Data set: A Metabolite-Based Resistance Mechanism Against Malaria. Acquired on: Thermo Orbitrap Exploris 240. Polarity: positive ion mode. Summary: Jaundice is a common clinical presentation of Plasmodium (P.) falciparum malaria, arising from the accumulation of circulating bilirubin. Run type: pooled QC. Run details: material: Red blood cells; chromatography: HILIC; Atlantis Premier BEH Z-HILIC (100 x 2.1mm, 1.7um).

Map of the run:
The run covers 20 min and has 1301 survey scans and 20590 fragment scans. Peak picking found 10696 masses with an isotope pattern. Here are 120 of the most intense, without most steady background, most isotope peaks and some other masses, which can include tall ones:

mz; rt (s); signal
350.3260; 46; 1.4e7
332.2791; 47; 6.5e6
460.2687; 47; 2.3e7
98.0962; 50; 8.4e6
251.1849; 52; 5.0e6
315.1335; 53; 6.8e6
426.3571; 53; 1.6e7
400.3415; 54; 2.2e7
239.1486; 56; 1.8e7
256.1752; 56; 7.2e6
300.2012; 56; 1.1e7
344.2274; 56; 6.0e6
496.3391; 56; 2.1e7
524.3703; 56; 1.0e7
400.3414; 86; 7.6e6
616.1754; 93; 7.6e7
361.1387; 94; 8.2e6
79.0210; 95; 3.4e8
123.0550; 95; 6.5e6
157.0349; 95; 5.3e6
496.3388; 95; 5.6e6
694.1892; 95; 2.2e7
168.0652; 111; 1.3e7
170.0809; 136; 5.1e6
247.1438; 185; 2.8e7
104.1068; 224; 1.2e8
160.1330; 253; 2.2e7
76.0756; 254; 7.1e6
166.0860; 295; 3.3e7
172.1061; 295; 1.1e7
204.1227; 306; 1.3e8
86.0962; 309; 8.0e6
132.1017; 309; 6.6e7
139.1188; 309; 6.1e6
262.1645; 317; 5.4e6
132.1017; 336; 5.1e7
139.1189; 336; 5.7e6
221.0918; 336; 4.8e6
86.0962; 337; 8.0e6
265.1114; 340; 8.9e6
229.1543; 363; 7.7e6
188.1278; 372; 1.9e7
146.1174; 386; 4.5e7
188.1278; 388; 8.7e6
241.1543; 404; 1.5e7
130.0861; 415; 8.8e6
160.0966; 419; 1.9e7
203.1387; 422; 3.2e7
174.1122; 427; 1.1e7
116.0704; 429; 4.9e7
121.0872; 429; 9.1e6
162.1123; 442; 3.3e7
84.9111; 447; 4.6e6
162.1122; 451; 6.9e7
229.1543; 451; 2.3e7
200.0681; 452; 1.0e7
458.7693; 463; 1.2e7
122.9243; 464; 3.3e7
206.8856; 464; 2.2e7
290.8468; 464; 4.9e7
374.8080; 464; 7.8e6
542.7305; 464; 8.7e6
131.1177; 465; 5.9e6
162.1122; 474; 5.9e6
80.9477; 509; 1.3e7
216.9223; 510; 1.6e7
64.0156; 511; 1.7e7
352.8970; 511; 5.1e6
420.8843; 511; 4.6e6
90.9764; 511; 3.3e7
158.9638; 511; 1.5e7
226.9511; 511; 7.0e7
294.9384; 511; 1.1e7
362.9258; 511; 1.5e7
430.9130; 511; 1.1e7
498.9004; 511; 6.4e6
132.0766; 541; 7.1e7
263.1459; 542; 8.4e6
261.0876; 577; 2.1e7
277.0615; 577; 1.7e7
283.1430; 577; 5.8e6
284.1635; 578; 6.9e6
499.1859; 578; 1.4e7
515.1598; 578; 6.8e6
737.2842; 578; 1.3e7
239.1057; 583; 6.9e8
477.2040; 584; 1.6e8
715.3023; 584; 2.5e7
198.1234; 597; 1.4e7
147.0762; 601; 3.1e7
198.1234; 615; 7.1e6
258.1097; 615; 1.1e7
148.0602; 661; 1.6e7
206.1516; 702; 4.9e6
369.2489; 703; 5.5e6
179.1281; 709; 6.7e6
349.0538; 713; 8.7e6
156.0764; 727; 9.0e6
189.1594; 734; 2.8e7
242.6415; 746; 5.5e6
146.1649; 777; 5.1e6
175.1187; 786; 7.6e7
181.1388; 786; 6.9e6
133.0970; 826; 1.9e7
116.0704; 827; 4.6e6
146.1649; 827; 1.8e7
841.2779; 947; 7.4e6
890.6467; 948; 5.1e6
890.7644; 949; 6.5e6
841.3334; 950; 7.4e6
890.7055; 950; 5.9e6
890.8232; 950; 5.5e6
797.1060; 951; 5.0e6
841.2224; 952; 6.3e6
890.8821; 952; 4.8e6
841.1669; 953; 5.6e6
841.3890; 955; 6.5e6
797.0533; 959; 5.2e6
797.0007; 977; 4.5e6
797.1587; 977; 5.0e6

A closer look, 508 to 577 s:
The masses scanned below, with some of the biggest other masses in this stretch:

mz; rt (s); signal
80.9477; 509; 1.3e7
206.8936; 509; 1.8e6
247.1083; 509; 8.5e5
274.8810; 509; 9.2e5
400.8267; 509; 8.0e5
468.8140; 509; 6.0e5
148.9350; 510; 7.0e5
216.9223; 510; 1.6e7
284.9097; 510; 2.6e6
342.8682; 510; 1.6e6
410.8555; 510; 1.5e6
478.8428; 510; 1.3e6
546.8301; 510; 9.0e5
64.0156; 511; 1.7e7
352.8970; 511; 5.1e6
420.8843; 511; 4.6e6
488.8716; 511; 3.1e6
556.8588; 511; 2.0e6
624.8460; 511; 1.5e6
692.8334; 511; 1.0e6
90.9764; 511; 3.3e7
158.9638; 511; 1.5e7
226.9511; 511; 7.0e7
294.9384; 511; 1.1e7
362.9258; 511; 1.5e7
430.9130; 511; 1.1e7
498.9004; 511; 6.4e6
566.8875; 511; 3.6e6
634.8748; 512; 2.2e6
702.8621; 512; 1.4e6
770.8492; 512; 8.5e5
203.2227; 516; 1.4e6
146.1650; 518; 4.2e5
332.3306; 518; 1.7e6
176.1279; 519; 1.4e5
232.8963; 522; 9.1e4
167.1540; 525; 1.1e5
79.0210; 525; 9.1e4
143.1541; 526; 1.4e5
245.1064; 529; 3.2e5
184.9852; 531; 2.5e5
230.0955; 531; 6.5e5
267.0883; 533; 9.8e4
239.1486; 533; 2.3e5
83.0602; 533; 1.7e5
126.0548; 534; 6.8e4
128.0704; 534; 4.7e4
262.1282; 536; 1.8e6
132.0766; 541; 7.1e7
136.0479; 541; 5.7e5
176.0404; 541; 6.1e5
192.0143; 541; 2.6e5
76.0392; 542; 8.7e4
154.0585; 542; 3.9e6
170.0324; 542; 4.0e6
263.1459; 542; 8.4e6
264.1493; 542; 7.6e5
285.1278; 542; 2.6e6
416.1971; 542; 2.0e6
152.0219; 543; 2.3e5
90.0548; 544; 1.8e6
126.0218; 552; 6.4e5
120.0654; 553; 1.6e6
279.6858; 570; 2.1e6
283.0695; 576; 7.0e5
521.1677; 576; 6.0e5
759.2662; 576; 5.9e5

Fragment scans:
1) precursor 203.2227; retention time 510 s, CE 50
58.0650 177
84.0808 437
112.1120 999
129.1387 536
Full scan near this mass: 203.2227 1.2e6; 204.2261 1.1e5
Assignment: Putatively Spermine (C10H26N4, [M+H]+): NCCCNCCCCNCCCN.
Annotated peaks: m/z 129.1387 C7H17N2+ (*CCCCNCCCN) | m/z 84.0808 C5H10N+ | m/z 58.0650 C3H8N+

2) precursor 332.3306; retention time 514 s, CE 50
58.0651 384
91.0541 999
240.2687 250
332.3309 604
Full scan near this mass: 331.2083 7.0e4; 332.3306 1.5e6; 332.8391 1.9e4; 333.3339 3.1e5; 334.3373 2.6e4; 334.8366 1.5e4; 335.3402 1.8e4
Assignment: Ion formula C23H42N+; adduct and structure open.
Annotated peaks: m/z 332.3309 precursor | m/z 240.2687 C16H34N+ | m/z 91.0541 C7H7+ | m/z 58.0651 C3H8N+

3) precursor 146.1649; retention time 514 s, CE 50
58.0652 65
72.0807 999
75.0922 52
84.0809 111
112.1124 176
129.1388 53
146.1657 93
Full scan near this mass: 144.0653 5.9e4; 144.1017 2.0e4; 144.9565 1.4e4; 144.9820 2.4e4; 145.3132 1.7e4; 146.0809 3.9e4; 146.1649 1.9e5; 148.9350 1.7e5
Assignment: Neutral formula C7H19N3 ([M+H]+); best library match spermidine, SMILES C(CN)CNCCCCN.
Annotated peaks: m/z 146.1657 precursor | m/z 129.1388 C7H17N2+ | m/z 75.0922 C3H11N2+ | m/z 72.0807 C4H10N+ (*CCCCN) | m/z 58.0652 C3H8N+

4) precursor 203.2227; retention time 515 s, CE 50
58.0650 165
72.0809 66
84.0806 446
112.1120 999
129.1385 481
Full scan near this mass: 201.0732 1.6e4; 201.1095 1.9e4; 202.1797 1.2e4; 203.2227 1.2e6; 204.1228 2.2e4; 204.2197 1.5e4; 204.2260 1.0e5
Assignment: C10H26N4, seen as [M+H]+. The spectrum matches Spermine, NCCCNCCCCNCCCN (MSI level 2).
Annotated peaks: m/z 129.1385 C7H17N2+ (*CCCCNCCCN) | m/z 84.0806 C5H10N+ | m/z 72.0809 C4H10N+ | m/z 58.0650 C3H8N+

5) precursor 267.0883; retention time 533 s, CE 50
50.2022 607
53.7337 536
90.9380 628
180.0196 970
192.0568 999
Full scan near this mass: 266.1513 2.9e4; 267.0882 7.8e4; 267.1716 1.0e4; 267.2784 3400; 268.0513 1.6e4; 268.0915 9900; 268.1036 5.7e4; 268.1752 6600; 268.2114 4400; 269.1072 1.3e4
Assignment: Ion formula C9H16N4NaO2S+; adduct and structure open. Another ion of the same compound would help confirm this.
Annotated peaks: m/z 192.0568 C7H11N3NaS+ | m/z 180.0196 C5H7N3NaOS+

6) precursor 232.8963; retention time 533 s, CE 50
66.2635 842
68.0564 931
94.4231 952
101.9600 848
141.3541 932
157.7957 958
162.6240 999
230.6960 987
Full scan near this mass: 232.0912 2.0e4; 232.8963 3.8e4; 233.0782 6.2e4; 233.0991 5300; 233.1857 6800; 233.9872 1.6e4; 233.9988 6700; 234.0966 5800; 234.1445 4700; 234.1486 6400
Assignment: Likely salt cluster ion: C2O2ClF3Na2K+. A better scan would help confirm this. The spectrum may be mixed.

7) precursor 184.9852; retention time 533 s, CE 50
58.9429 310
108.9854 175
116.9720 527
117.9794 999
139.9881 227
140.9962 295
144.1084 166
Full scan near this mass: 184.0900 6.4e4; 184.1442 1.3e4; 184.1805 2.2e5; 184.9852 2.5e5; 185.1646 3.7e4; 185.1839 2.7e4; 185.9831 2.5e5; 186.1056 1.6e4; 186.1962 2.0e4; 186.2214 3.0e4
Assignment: Reads as inorganic or metal-containing ion.

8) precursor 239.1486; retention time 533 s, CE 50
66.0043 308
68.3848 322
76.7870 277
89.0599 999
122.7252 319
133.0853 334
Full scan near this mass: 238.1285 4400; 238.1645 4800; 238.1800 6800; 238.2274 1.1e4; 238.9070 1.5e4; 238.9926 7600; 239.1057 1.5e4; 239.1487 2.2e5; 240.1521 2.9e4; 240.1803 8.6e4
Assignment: Likely formula C10H22O6 ([M+H]+, ion C10H23O6+).
Candidates for C10H22O6 [M+H]+, with the chance of each: pentaethylene glycol, OCCOCCOCCOCCOCCO, p=48% | not listed, p=52%
Annotated peaks: m/z 133.0853 C6H13O3+ | m/z 89.0599 C4H9O2+

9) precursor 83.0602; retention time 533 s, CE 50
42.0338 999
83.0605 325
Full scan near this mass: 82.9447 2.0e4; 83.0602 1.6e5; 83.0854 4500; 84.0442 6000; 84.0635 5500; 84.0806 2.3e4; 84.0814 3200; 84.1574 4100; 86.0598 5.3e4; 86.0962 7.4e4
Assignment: Ion formula C4H7N2+; adduct and structure open. A better scan would help confirm this.
Annotated peaks: m/z 83.0605 precursor | m/z 42.0338 C2H4N+

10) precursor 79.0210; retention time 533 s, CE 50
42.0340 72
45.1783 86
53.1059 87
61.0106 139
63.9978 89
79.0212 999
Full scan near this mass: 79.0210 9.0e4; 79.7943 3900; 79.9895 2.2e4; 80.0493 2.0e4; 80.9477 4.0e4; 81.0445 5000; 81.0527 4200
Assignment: Likely formula C2H6OS ([M+H]+, ion C2H7OS+).

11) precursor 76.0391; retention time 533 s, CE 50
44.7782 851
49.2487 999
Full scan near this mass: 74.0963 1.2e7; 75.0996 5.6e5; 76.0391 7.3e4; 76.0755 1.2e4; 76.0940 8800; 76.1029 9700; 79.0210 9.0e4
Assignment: Tentative composition C2H6NO2+. A better scan would help confirm this. Some main peaks are unassigned, so the spectrum may be mixed.

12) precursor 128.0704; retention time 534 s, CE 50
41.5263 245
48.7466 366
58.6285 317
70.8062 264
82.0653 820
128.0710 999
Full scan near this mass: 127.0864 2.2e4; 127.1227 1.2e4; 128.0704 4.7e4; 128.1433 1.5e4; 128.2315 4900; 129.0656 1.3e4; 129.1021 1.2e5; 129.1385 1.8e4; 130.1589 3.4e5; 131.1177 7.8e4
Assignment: Ion formula C6H10NO2+; adduct and structure open. A better scan would help confirm this.

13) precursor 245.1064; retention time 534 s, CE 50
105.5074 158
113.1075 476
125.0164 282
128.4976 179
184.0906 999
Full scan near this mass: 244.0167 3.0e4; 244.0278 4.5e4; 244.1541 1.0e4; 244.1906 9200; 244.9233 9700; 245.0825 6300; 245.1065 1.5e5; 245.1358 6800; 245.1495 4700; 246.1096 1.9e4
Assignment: Ion formula C9H17N4O2S+; adduct and structure open. A better scan would help confirm this.
Annotated peaks: m/z 184.0906 C8H14N3S+ | m/z 125.0164 C5H5N2S+ | m/z 113.1075 C6H13N2+

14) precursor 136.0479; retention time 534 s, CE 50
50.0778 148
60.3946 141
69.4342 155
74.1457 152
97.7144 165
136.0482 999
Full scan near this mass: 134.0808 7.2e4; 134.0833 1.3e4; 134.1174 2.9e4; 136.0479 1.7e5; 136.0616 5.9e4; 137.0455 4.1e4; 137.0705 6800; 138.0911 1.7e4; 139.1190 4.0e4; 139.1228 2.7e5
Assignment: Ion formula C4H7N3NaO+; adduct and structure open. Another ion of the same compound would help confirm this.

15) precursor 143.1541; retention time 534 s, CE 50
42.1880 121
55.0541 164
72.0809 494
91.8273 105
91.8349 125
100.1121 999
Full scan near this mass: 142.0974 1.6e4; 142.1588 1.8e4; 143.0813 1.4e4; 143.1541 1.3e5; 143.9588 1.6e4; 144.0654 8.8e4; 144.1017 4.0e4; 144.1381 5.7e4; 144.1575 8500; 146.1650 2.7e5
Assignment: Ion formula C8H19N2+; adduct and structure open.
Annotated peaks: m/z 100.1121 C6H14N+ | m/z 72.0809 C4H10N+ | m/z 55.0541 C4H7+

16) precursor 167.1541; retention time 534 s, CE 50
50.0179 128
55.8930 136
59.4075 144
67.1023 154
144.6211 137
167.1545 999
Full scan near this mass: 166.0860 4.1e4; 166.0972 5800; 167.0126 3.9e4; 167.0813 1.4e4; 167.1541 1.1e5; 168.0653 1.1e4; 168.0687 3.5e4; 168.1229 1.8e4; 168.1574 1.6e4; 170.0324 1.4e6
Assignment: Ion formula C10H19N2+; adduct and structure open. A better scan would help confirm this.

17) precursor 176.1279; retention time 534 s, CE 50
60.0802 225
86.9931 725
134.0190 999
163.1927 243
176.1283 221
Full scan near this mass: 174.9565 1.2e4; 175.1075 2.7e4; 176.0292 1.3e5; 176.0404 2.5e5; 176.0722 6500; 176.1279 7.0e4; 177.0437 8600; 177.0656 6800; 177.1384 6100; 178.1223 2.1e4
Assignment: Ion formula C8H18NO3+; adduct and structure open. A better scan would help confirm this. Some main peaks are unassigned, so the spectrum may be mixed. The spectrum may be mixed.

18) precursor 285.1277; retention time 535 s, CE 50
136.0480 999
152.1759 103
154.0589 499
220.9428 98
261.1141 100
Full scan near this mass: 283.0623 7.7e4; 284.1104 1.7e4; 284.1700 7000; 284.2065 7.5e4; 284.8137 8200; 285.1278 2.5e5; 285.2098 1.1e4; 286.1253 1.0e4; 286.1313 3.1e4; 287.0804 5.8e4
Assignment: [2M+Na]+ of C4H9N3O2; best candidate, uncertain: Creatine, CN(CC(=O)O)C(=N)N. Another ion of the same compound would help confirm this.
Annotated peaks: m/z 154.0589 C4H9N3NaO2+ | m/z 136.0480 C4H7N3NaO+

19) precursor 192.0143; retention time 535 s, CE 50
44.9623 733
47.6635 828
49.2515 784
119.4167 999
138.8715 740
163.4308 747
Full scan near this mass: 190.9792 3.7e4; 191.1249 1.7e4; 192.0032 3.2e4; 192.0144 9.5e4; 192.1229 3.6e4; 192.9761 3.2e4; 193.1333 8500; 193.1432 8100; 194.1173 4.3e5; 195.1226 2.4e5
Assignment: Ion formula C4H8KN3NaO2+; adduct and structure open. Another ion of the same compound would help confirm this. Some main peaks are unassigned, so the spectrum may be mixed.

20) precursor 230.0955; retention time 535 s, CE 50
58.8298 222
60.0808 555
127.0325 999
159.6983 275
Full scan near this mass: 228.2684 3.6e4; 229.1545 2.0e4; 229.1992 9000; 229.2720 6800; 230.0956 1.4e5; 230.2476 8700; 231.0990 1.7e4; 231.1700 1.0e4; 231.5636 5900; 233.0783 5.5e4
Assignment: Ion formula C9H16N3O2S+; adduct and structure open.
Annotated peaks: m/z 127.0325 C5H7N2S+ | m/z 60.0808 C3H10N+

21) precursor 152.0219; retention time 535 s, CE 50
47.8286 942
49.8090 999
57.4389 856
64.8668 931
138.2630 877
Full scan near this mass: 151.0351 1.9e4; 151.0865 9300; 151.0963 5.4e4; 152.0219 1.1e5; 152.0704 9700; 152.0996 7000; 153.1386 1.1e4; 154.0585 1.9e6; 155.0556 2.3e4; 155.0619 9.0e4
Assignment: Ion formula C4H7KN3O+; adduct and structure open. Another ion of the same compound would help confirm this. Some main peaks are unassigned, so the spectrum may be mixed.

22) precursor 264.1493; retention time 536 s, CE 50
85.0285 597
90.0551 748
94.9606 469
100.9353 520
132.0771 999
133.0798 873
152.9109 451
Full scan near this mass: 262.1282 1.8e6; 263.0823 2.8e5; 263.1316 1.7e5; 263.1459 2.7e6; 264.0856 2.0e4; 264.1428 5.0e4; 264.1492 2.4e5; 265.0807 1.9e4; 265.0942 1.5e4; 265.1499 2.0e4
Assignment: Ion formula C8H19N6O4+; adduct and structure open. What was isolated is the M+1 isotope of that ion.

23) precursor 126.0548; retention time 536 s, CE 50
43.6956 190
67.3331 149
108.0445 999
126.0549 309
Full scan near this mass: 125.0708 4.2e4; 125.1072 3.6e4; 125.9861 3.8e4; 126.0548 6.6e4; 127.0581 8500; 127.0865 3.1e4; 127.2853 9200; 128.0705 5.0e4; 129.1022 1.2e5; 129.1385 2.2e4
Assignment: Ion formula C6H8NO2+; adduct and structure open. A better scan would help confirm this.
Annotated peaks: m/z 126.0549 precursor | m/z 108.0445 C6H6NO+

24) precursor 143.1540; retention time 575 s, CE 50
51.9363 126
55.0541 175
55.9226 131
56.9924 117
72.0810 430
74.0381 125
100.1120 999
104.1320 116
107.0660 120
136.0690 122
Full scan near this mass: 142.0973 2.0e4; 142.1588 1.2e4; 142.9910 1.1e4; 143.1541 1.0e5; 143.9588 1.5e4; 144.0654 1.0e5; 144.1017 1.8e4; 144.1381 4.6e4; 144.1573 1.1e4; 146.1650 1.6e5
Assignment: Likely formula C8H18N2 ([M+H]+, ion C8H19N2+). A better scan would help confirm this.
Annotated peaks: m/z 100.1120 C6H14N+ | m/z 72.0810 C4H10N+ | m/z 55.0541 C4H7+

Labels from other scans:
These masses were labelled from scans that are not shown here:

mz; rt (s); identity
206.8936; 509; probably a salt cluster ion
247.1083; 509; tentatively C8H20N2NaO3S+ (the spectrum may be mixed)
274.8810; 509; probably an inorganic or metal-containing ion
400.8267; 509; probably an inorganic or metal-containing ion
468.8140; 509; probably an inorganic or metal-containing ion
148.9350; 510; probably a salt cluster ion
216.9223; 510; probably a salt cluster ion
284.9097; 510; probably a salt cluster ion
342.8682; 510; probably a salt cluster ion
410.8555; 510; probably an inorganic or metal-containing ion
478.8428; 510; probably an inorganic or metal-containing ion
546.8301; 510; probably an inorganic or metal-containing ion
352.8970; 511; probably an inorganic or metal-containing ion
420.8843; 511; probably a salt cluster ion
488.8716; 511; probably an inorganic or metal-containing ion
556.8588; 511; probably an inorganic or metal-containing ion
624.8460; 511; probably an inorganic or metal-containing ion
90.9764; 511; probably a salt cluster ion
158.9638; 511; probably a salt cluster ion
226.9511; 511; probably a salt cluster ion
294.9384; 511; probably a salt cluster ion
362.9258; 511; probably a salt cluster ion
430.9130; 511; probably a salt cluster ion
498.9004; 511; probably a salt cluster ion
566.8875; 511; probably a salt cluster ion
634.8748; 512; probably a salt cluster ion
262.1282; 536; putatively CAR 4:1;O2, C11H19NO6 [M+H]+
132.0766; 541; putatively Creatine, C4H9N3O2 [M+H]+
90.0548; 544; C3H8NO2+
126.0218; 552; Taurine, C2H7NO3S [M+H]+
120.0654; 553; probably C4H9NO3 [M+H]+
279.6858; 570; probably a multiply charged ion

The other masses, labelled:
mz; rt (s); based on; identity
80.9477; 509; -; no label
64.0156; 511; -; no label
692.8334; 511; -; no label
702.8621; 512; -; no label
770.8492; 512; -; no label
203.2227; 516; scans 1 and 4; putatively Spermine, C10H26N4 [M+H]+
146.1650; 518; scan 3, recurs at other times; putatively spermidine, C7H19N3 [M+H]+ (perhaps background, or a peak's tail)
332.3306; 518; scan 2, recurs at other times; C23H42N+ (perhaps background, or a peak's tail)
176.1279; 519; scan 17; probably C8H18NO3+ (the spectrum may be mixed)
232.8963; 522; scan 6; probably a salt cluster ion
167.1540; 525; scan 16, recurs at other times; probably C10H19N2+ (perhaps background, or a peak's tail)
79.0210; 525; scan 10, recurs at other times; probably C2H6OS [M+H]+ (perhaps background, or a peak's tail)
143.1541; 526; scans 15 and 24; probably C8H18N2 [M+H]+
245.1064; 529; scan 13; probably C9H17N4O2S+
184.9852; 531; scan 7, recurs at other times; probably an inorganic or metal-containing ion (perhaps background, or a peak's tail)
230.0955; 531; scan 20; C9H16N3O2S+
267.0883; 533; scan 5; probably C9H16N4NaO2S+
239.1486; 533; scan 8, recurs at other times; probably C10H22O6 [M+H]+ (perhaps background, or a peak's tail)
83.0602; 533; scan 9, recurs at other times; probably C4H7N2+ (perhaps background, or a peak's tail)
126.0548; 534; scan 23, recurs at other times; probably C6H8NO2+ (perhaps background, or a peak's tail)
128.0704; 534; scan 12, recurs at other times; probably C6H10NO2+ (perhaps background, or a peak's tail)
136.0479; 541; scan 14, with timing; C4H7N3NaO+, probably an in-source fragment of the molecule that gives 285.1278 (tentatively Creatine)
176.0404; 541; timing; probably [M+2Na-H]+ of the molecule that gives 132.0766 (putatively Creatine)
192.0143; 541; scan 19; probably C4H8KN3NaO2+ (the spectrum may be mixed)
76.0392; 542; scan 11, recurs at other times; tentatively C2H6NO2+ (the spectrum may be mixed) (perhaps background, or a peak's tail)
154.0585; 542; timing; probably [M+Na]+ of the molecule that gives 132.0766 (putatively Creatine)
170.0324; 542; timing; probably [M+K]+ of the molecule that gives 132.0766 (putatively Creatine)
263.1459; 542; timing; probably [2M+H]+ of the molecule that gives 132.0766 (putatively Creatine)
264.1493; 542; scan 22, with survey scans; probably an isotope peak of 263.1459
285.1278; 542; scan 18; tentatively Creatine, C4H9N3O2 [2M+Na]+
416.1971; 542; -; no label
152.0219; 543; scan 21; probably C4H7KN3O+ (the spectrum may be mixed)
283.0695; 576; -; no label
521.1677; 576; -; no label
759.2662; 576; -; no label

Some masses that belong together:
- At 541 s, 5 masses probably come from one molecule, putatively Creatine (C4H9N3O2): 132.0766 [M+H]+, 154.0585 [M+Na]+, 170.0324 [M+K]+, 176.0404 [M+2Na-H]+ and 263.1459 [2M+H]+.
- At 542 s, 2 masses probably come from one molecule, tentatively Creatine (C4H9N3O2): 285.1278 [2M+Na]+ and 136.0479 fragment.